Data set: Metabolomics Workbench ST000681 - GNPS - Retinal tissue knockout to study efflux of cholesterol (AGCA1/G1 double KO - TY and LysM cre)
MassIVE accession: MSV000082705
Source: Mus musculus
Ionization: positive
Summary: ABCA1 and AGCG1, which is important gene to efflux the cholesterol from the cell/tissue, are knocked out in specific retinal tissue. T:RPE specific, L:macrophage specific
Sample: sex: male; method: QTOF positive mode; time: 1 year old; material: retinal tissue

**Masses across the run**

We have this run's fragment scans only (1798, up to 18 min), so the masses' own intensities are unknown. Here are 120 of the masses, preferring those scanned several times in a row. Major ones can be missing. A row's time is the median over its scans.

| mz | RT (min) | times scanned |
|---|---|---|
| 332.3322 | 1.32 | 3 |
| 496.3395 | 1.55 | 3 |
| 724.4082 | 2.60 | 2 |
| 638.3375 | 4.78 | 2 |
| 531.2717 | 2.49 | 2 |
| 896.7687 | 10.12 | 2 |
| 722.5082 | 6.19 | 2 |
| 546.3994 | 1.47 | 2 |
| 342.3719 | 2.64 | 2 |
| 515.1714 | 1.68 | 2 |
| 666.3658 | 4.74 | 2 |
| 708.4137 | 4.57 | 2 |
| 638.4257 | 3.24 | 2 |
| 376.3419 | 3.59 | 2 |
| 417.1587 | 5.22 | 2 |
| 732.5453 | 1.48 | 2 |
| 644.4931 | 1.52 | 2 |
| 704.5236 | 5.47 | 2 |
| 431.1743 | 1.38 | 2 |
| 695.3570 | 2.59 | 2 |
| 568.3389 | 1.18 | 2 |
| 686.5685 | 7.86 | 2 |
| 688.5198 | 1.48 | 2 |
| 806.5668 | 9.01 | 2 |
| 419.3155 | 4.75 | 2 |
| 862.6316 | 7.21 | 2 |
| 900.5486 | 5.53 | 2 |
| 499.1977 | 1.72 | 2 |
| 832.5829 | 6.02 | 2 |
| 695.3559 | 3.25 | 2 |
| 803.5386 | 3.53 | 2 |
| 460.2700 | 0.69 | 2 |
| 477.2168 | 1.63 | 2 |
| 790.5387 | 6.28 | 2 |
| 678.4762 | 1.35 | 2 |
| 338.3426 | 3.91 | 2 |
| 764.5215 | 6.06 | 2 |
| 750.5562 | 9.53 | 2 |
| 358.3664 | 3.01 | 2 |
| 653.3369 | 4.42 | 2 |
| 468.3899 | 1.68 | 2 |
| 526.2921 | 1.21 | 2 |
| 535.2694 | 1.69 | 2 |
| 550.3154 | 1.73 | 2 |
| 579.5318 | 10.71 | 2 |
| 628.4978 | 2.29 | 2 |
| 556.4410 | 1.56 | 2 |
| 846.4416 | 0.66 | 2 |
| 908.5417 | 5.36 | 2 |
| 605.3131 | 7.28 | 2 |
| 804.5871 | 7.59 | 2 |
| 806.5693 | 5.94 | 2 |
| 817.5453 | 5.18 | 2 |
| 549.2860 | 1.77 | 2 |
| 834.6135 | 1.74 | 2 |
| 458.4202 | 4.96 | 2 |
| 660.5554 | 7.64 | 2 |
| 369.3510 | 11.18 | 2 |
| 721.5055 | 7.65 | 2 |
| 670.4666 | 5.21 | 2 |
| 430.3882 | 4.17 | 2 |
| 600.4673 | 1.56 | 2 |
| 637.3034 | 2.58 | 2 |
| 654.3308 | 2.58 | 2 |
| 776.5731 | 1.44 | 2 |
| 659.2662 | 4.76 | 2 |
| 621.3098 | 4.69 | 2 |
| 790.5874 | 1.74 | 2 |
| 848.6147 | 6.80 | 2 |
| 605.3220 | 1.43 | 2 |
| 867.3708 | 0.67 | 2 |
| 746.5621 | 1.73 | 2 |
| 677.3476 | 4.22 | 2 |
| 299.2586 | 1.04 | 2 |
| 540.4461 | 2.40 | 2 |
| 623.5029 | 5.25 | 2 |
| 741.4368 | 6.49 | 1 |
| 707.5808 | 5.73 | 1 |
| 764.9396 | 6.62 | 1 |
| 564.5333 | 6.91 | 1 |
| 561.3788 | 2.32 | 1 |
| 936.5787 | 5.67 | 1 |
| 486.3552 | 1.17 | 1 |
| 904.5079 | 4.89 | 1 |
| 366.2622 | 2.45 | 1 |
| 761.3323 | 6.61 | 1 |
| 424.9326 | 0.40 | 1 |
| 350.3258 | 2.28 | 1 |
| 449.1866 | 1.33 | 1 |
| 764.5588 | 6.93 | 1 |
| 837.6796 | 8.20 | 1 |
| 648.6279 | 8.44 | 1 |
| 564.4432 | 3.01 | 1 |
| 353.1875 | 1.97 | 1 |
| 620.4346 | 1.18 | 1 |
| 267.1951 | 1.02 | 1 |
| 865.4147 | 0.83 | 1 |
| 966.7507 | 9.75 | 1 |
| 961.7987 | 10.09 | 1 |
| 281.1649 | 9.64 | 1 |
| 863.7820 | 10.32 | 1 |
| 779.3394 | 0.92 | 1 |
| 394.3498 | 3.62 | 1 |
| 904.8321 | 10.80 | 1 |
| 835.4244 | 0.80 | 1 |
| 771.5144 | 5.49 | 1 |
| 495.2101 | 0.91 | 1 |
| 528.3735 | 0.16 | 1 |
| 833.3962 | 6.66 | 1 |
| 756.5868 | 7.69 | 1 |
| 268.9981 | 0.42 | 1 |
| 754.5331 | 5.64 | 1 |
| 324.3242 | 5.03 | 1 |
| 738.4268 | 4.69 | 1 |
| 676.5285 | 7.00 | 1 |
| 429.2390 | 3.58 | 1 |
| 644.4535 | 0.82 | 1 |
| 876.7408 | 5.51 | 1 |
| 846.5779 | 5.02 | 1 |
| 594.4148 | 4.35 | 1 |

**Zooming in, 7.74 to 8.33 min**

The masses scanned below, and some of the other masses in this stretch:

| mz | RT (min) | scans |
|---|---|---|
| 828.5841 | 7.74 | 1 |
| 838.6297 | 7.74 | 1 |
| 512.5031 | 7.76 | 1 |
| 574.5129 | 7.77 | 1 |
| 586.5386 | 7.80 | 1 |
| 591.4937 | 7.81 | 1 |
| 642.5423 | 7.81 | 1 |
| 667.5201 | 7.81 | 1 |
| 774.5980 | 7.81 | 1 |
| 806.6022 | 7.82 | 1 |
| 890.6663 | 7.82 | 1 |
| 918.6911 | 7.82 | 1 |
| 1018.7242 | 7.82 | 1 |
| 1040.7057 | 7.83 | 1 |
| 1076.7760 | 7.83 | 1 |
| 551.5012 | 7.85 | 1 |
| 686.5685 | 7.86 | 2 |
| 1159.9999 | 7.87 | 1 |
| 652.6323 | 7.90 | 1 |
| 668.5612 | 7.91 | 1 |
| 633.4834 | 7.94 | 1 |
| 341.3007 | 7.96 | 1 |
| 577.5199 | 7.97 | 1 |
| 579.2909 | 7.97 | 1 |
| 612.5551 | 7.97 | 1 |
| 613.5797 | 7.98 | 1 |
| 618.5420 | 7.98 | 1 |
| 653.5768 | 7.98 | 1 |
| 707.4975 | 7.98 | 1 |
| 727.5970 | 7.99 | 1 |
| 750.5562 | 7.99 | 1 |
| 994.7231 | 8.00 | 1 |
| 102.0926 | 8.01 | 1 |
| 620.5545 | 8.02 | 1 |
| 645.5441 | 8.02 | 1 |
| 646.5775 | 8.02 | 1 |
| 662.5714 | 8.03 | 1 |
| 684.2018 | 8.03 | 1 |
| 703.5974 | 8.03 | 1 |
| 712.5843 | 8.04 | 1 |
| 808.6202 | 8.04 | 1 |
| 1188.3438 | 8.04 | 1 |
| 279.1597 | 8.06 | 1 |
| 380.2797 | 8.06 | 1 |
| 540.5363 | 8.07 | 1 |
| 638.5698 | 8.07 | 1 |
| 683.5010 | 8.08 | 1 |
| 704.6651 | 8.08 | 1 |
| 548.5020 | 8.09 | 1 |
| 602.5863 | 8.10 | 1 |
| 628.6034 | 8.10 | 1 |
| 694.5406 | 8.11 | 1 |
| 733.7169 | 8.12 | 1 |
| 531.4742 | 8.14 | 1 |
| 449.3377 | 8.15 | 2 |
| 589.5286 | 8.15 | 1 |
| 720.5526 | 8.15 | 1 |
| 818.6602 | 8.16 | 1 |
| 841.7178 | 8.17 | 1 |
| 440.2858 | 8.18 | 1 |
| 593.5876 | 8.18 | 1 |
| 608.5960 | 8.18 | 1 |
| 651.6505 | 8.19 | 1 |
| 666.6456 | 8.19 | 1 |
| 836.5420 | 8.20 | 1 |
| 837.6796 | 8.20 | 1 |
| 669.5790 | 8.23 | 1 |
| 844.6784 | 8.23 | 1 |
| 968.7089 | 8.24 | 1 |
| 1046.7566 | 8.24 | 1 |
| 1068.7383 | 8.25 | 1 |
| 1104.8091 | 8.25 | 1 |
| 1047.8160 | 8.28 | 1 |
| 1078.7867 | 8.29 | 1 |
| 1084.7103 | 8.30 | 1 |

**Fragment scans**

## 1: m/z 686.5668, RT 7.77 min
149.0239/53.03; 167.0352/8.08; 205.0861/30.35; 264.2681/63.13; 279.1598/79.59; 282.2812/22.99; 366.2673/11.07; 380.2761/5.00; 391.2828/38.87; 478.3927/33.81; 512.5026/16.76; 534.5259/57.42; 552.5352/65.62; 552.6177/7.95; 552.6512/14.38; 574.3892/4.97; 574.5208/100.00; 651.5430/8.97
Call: The ion is C43H76NO5+. Likely class: Glycerolipids. A better scan would help confirm this.
Assigned peaks: 149.0239 C8H5O3+; 167.0352 C8H7O4+; 205.0861 C12H13O3+; 264.2681 C18H34N+; 279.1598 C16H23O4+; 282.2812 C18H36NO+; 366.2673 C21H36NO4+; 391.2828 C24H39O4+; 478.3927 C29H52NO4+; 512.5026 C32H66NO3+ (loss of C11H10O2); 534.5259 C35H68NO2+ (loss of C8H8O3); 552.5352 C35H70NO3+ (loss of C8H6O2); 574.5208 C37H68NO3+ (loss of C6H8O2)

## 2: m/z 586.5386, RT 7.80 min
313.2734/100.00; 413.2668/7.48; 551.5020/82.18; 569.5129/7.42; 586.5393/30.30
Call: Lipid: DG 16:0_16:0 (C35H68O5, [M+NH4]+).
Assigned peaks: 313.2734 C19H37O3+; 551.5020 C35H67O4+ (loss of H2O + NH3); 569.5129 C35H69O5+ (loss of NH3); 586.5393 C35H72NO5+ precursor

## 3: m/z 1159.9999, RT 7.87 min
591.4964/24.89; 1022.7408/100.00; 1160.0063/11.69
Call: Appears at about the same time as scan 2, and the two masses fit one molecule, C35H68O5, as [M+NH4]+ there and [2M+Na]+ here. That would make the ion C70H136NaO10+.

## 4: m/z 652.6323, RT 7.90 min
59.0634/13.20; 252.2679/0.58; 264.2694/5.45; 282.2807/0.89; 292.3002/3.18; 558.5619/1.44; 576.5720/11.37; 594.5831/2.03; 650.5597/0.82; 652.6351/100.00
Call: Reads as inorganic or metal-containing ion. A better scan would help confirm this.

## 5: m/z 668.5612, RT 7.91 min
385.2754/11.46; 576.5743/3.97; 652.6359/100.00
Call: Ion formula probably C43H74NO4+. Some main peaks are unassigned, so the spectrum may be mixed.

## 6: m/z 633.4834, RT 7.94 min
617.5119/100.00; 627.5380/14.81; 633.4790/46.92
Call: The ion is C37H70KO5+. Another ion of the same compound would help confirm this. Some main peaks are unassigned, so the spectrum may be mixed.

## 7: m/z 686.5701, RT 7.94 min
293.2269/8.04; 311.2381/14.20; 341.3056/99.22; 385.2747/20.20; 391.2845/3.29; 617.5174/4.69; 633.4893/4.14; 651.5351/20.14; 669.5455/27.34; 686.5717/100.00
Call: The fragments point to diacylglycerol: DG 18:0_22:6, C43H72O5, [M+NH4]+.
Assigned peaks: 293.2269 C22H29+; 311.2381 C22H31O+; 341.3056 C21H41O3+; 385.2747 C25H37O3+; 617.5174 C39H69O5+ (loss of C4H7N); 651.5351 C43H71O4+ (loss of H2O + NH3); 669.5455 C43H73O5+ (loss of NH3); 686.5717 C43H76NO5+ precursor

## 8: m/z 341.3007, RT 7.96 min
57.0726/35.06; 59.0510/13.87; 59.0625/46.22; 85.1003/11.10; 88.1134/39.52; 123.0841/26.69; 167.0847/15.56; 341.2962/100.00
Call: Small ions: 88.1134 C5H14N+, 85.1003 C6H13+.

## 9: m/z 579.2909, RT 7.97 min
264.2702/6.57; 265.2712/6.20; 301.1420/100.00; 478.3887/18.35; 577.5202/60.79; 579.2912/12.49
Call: The ion is C32H44NaO8+. A better scan would help confirm this.

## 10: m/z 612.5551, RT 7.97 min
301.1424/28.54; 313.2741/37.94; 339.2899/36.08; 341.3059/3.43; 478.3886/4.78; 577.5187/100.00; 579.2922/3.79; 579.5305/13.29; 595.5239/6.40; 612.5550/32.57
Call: Level 3: DG 16:0_18:1 | C37H70O5 | [M+NH4]+.
Assigned peaks: 313.2741 C19H37O3+; 339.2899 C21H39O3+; 577.5187 C37H69O4+ (loss of H2O + NH3); 612.5550 C37H74NO5+ precursor

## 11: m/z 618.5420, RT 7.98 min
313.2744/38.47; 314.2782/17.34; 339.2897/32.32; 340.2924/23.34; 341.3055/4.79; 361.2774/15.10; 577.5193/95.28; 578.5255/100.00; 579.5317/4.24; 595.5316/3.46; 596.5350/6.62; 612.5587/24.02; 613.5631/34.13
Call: Reads as inorganic or metal-containing ion. A better scan would help confirm this.

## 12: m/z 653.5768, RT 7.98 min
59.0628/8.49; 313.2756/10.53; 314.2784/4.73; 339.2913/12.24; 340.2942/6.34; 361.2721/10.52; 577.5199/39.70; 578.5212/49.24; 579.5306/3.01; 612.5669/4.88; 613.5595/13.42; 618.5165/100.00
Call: Ion formula probably C39H77N2O5+. Another ion of the same compound would help confirm this.

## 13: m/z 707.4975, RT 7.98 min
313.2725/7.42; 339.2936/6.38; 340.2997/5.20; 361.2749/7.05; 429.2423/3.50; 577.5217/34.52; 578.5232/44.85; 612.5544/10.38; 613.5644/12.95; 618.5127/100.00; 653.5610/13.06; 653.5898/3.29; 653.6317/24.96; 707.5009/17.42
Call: Ion formula probably C43H72KO5+.
Assigned peaks: 313.2725 C19H37O3+; 361.2749 C23H37O3+; 577.5217 C37H69O4+ (loss of C6H3KO); 707.5009 C43H72KO5+ precursor

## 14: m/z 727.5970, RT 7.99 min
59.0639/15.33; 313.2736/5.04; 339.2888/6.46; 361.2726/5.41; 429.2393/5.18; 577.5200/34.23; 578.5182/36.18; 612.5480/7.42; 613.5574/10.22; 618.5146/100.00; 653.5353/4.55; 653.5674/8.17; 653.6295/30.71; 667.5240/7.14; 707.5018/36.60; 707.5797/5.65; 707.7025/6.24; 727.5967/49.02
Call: The ion is C45H79N2O5+. Another ion of the same compound would help confirm this.
Assigned peaks: 313.2736 C19H37O3+; 339.2888 C21H39O3+; 577.5200 C37H69O4+ (loss of C8H10N2O); 618.5146 C38H68NO5+ (loss of C7H11N); 653.5674 C42H73N2O3+ (loss of C3H6O2); 727.5967 C45H79N2O5+ precursor

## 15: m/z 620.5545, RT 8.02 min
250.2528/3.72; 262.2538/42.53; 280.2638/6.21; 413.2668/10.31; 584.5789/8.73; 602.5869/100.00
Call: The ion is C39H74NO4+. Some main peaks are unassigned, so the spectrum may be mixed.

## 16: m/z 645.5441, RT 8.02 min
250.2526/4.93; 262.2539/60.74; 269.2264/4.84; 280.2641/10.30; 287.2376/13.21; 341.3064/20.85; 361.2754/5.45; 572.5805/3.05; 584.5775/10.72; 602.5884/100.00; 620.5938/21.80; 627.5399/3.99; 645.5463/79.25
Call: Ion formula probably C41H73O5+. Some main peaks are unassigned, so the spectrum may be mixed.

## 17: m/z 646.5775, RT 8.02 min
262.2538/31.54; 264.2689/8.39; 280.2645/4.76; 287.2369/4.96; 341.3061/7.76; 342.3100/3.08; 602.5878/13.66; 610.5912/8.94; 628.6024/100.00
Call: The ion is C41H76NO4+.

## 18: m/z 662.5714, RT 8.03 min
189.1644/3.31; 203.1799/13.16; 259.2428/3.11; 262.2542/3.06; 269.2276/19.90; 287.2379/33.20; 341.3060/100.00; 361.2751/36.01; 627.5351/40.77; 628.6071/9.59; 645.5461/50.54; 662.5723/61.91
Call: Fragments are those of a diacylglycerol. Mass fits DG 18:0_20:4, C41H72O5, as [M+NH4]+.
Assigned peaks: 203.1799 C15H23+; 269.2276 C20H29+; 287.2379 C20H31O+; 341.3060 C21H41O3+; 361.2751 C23H37O3+; 627.5351 C41H71O4+ (loss of H2O + NH3); 645.5461 C41H73O5+ (loss of NH3); 662.5723 C41H76NO5+ precursor

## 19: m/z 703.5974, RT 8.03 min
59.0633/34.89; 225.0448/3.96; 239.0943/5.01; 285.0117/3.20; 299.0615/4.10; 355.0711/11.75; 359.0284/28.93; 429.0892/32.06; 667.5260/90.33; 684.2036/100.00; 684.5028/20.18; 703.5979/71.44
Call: The ion is C43H79N2O5+. Another ion of the same compound would help confirm this. Some main peaks are unassigned, so the spectrum may be mixed.

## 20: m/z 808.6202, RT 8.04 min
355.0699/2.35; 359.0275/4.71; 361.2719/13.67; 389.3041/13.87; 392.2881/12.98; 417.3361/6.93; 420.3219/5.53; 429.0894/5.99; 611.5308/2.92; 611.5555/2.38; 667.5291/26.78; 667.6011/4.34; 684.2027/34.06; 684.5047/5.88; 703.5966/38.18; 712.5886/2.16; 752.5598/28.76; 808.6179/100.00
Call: Ion formula probably C47H87NO7P+.
Assigned peaks: 361.2719 C23H37O3+; 389.3041 C25H41O3+; 417.3361 C27H45O3+; 420.3219 C22H47NO4P+; 667.6011 C45H79O3+ (loss of C2H8NO4P); 703.5966 C41H84O6P+ (loss of C6H3NO); 752.5598 C43H79NO7P+ (loss of C4H8); 808.6179 C47H87NO7P+ precursor

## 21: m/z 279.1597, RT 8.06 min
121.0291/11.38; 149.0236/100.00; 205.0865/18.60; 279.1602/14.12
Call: Ion C16H23O4+, likely [M+H]+ of C16H22O4; structure open.
Assigned peaks: 121.0291 C7H5O2+ (loss of C9H18O2); 149.0236 C8H5O3+ (loss of C8H18O); 205.0865 C12H13O3+ (loss of C4H10O); 279.1602 C16H23O4+ precursor
Chance of each structure for C16H22O4 [M+H]+: Octyl hydrogen phthalate, CCCCCCCCOC(=O)c1ccccc1C(=O)O: 44%; Dibutyl phthalate, CCCCOC(=O)c1ccccc1C(=O)OCCCC: 13%; Diisobutyl phthalate, CC(C)COC(=O)c1ccccc1C(=O)OCC(C)C: 4%; something else: 39%

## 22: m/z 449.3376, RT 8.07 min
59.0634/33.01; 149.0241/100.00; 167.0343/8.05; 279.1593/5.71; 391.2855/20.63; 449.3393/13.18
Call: Ion formula probably C31H45O2+. Possibly formed in the source. Some main peaks are unassigned, so the spectrum may be mixed.

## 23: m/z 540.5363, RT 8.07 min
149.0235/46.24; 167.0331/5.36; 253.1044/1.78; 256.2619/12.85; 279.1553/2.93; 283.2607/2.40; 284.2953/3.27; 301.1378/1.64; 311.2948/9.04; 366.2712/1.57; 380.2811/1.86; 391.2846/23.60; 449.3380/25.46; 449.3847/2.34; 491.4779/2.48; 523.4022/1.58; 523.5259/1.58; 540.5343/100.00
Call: Ion formula probably C34H70NO3+. A better scan would help confirm this.

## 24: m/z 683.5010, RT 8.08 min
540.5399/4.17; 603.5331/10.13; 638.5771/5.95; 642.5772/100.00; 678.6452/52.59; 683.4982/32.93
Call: Appears at about the same time as scan 18, and together they fit one molecule, C41H72O5, as [M+NH4]+ there and [M+K]+ here. That would make the ion C41H72KO5+.

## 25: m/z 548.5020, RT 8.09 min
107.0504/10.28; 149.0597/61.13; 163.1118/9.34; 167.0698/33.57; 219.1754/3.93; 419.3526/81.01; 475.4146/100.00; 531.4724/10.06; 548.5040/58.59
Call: [M+NH4]+ of C35H62O3; probably Irganox 1076, CCCCCCCCCCCCCCCCCCOC(=O)CCc1cc(C(C)(C)C)c(O)c(C(C)(C)C)c1 or a near isomer. Likely class: Fatty Acyls.
Assigned peaks: 107.0504 C7H7O+; 149.0597 C9H9O2+; 163.1118 C11H15O+; 167.0698 C9H11O3+; 419.3526 C27H47O3+ (loss of C8H19N); 475.4146 C31H55O3+ (loss of C4H11N); 548.5040 C35H66NO3+ precursor

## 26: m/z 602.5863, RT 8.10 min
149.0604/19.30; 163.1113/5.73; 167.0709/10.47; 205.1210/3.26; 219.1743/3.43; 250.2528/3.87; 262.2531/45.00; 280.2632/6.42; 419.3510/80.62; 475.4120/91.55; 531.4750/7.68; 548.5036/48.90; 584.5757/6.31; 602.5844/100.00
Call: Ion formula probably C40H76NO2+. A better scan would help confirm this. Some main peaks are unassigned, so the spectrum may be mixed.

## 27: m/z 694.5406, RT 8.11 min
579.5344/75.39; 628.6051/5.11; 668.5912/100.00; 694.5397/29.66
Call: Reads as inorganic or metal-containing ion.

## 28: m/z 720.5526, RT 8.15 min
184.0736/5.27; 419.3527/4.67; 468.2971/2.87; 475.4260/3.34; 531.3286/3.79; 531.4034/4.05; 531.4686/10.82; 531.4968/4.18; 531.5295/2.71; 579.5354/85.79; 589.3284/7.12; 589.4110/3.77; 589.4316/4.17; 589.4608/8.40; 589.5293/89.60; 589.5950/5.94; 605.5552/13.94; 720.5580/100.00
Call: The ion is C39H79NO8P+.

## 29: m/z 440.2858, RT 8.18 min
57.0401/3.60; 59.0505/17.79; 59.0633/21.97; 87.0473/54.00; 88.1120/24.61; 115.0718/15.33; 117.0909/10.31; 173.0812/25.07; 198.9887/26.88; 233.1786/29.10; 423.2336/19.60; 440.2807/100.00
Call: Small ions: 88.1120 C5H14N+, 59.0505 C3H7O+.

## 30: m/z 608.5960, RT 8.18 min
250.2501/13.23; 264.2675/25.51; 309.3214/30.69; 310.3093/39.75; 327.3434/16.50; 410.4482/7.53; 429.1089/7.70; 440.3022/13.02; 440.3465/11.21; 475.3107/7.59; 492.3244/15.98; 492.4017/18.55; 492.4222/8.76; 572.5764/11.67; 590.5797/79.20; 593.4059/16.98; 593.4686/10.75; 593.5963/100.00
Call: Ion formula probably C39H78NO3+. Some main peaks are unassigned, so the spectrum may be mixed.

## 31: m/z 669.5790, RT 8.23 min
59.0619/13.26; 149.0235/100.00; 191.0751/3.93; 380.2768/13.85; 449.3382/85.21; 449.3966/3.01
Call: Ion formula probably C44H77O4+.

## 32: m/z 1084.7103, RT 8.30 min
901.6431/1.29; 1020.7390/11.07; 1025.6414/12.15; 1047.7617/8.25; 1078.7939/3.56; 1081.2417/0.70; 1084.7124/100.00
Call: Ion formula probably C64H104KNO8P+. Another ion of the same compound would help confirm this.

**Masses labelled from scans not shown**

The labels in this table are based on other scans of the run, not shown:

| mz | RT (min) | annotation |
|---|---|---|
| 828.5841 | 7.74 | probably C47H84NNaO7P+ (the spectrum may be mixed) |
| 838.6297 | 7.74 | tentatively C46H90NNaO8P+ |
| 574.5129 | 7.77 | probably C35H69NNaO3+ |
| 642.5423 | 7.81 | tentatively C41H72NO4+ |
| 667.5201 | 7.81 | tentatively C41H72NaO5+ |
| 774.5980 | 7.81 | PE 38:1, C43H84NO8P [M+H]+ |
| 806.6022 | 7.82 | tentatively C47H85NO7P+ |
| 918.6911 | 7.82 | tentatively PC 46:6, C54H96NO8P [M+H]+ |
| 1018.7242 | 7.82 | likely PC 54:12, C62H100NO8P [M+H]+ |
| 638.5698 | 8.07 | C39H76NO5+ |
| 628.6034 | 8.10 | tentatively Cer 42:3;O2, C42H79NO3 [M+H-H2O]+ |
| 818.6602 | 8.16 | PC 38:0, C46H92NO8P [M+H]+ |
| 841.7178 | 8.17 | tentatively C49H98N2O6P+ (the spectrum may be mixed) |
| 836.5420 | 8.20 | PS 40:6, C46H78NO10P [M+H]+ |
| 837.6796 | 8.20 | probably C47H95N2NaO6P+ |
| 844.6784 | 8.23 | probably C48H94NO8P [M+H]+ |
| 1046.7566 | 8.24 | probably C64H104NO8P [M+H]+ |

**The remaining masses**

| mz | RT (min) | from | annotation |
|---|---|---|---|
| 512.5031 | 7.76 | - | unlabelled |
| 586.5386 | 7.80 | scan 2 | DG 16:0_16:0, C35H68O5 [M+NH4]+ |
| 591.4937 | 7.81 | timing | probably [M+Na]+ of the molecule that gives 586.5386 (DG 16:0_16:0) |
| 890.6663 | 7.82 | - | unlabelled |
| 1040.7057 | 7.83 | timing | probably [M+Na]+ of the molecule that gives 1018.7242 (likely PC 54:12) |
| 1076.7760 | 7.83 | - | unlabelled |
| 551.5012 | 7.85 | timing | probably [M+H-H2O]+ of the molecule that gives 586.5386 (DG 16:0_16:0) |
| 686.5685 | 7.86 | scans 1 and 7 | DG 18:0_22:6, C43H72O5 [M+NH4]+ |
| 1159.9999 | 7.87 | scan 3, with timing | probably [2M+Na]+ of the molecule that gives 586.5386 (DG 16:0_16:0) |
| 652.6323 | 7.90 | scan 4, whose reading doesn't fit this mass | unlabelled |
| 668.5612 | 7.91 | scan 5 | tentatively C43H74NO4+ (the spectrum may be mixed) |
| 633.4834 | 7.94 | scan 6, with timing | probably [M+K]+ of the molecule that gives 612.5551 (DG 16:0_18:1) |
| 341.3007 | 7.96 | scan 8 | unlabelled |
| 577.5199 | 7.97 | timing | probably [M+H-H2O]+ of the molecule that gives 612.5551 (DG 16:0_18:1) |
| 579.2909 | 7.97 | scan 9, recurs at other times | probably C32H44NaO8+ (perhaps background, or a peak's tail) |
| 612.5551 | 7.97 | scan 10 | DG 16:0_18:1, C37H70O5 [M+NH4]+ |
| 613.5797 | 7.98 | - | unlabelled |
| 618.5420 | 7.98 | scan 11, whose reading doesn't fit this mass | unlabelled |
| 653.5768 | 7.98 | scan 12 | tentatively C39H77N2O5+ |
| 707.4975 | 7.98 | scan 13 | tentatively C43H72KO5+ |
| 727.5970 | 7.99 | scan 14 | probably C45H79N2O5+ |
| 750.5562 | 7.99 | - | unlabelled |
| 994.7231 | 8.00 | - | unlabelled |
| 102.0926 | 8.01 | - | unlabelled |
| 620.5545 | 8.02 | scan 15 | probably C39H74NO4+ (the spectrum may be mixed) |
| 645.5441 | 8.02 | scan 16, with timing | probably [M+H]+ of the molecule that gives 662.5714 (DG 18:0_20:4) |
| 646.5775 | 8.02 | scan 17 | probably C41H76NO4+ |
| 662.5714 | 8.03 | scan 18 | DG 18:0_20:4, C41H72O5 [M+NH4]+ |
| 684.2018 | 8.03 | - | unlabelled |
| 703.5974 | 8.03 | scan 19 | probably C43H79N2O5+ (the spectrum may be mixed) |
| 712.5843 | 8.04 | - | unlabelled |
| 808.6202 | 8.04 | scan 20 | tentatively C47H87NO7P+ |
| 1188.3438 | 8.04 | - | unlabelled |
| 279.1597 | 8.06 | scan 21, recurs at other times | probably C16H22O4 [M+H]+ (perhaps background, or a peak's tail) |
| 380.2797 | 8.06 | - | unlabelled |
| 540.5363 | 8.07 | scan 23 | tentatively C34H70NO3+ |
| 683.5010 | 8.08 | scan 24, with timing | probably [M+K]+ of the molecule that gives 662.5714 (DG 18:0_20:4) |
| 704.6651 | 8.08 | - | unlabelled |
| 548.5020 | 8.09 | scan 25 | likely Irganox 1076 or an isomer, C35H62O3 [M+NH4]+, usually a lab contaminant |
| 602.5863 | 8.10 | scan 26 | tentatively C40H76NO2+ (the spectrum may be mixed) |
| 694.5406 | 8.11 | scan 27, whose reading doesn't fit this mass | unlabelled |
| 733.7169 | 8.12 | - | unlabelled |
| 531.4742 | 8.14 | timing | probably [M+H]+ of the molecule that gives 548.5020 (likely Irganox 1076 or an isomer), usually a lab contaminant |
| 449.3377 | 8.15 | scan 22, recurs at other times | tentatively C31H45O2+ (the spectrum may be mixed) (perhaps background, or a peak's tail) |
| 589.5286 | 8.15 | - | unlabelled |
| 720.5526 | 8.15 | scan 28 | probably C39H79NO8P+ |
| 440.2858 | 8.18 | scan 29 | unlabelled |
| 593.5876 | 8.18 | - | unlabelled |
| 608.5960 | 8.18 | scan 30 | tentatively C39H78NO3+ (the spectrum may be mixed) |
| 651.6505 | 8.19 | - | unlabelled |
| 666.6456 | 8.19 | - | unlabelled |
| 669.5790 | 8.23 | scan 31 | tentatively C44H77O4+ |
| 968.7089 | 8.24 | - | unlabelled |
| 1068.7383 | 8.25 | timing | probably [M+Na]+ of the molecule that gives 1046.7566 (C64H104NO8P) |
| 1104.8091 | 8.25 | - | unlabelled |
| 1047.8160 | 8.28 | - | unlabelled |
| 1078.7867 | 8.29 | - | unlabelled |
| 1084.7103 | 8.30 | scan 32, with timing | probably [M+K]+ of the molecule that gives 1046.7566 (C64H104NO8P) |

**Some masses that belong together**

- At 7.80 min, 4 masses probably come from one molecule, DG 16:0_16:0 (C35H68O5): 586.5386 [M+NH4]+, 591.4937 [M+Na]+, 551.5012 [M+H-H2O]+ and 1159.9999 [2M+Na]+.
- At 7.82 min, 2 masses probably come from one molecule, likely PC 54:12 (C62H100NO8P): 1018.7242 [M+H]+ and 1040.7057 [M+Na]+.
- At 7.97 min, 3 masses probably come from one molecule, DG 16:0_18:1 (C37H70O5): 612.5551 [M+NH4]+, 633.4834 [M+K]+ and 577.5199 [M+H-H2O]+.
- At 8.03 min, 3 masses probably come from one molecule, DG 18:0_20:4 (C41H72O5): 662.5714 [M+NH4]+, 645.5441 [M+H]+ and 683.5010 [M+K]+.
- At 8.09 min, 2 masses probably come from one molecule, likely Irganox 1076 or an isomer (C35H62O3), usually a lab contaminant: 548.5020 [M+NH4]+ and 531.4742 [M+H]+.
- At 8.24 min, 3 masses probably come from one molecule, C64H104NO8P: 1046.7566 [M+H]+, 1068.7383 [M+Na]+ and 1084.7103 [M+K]+.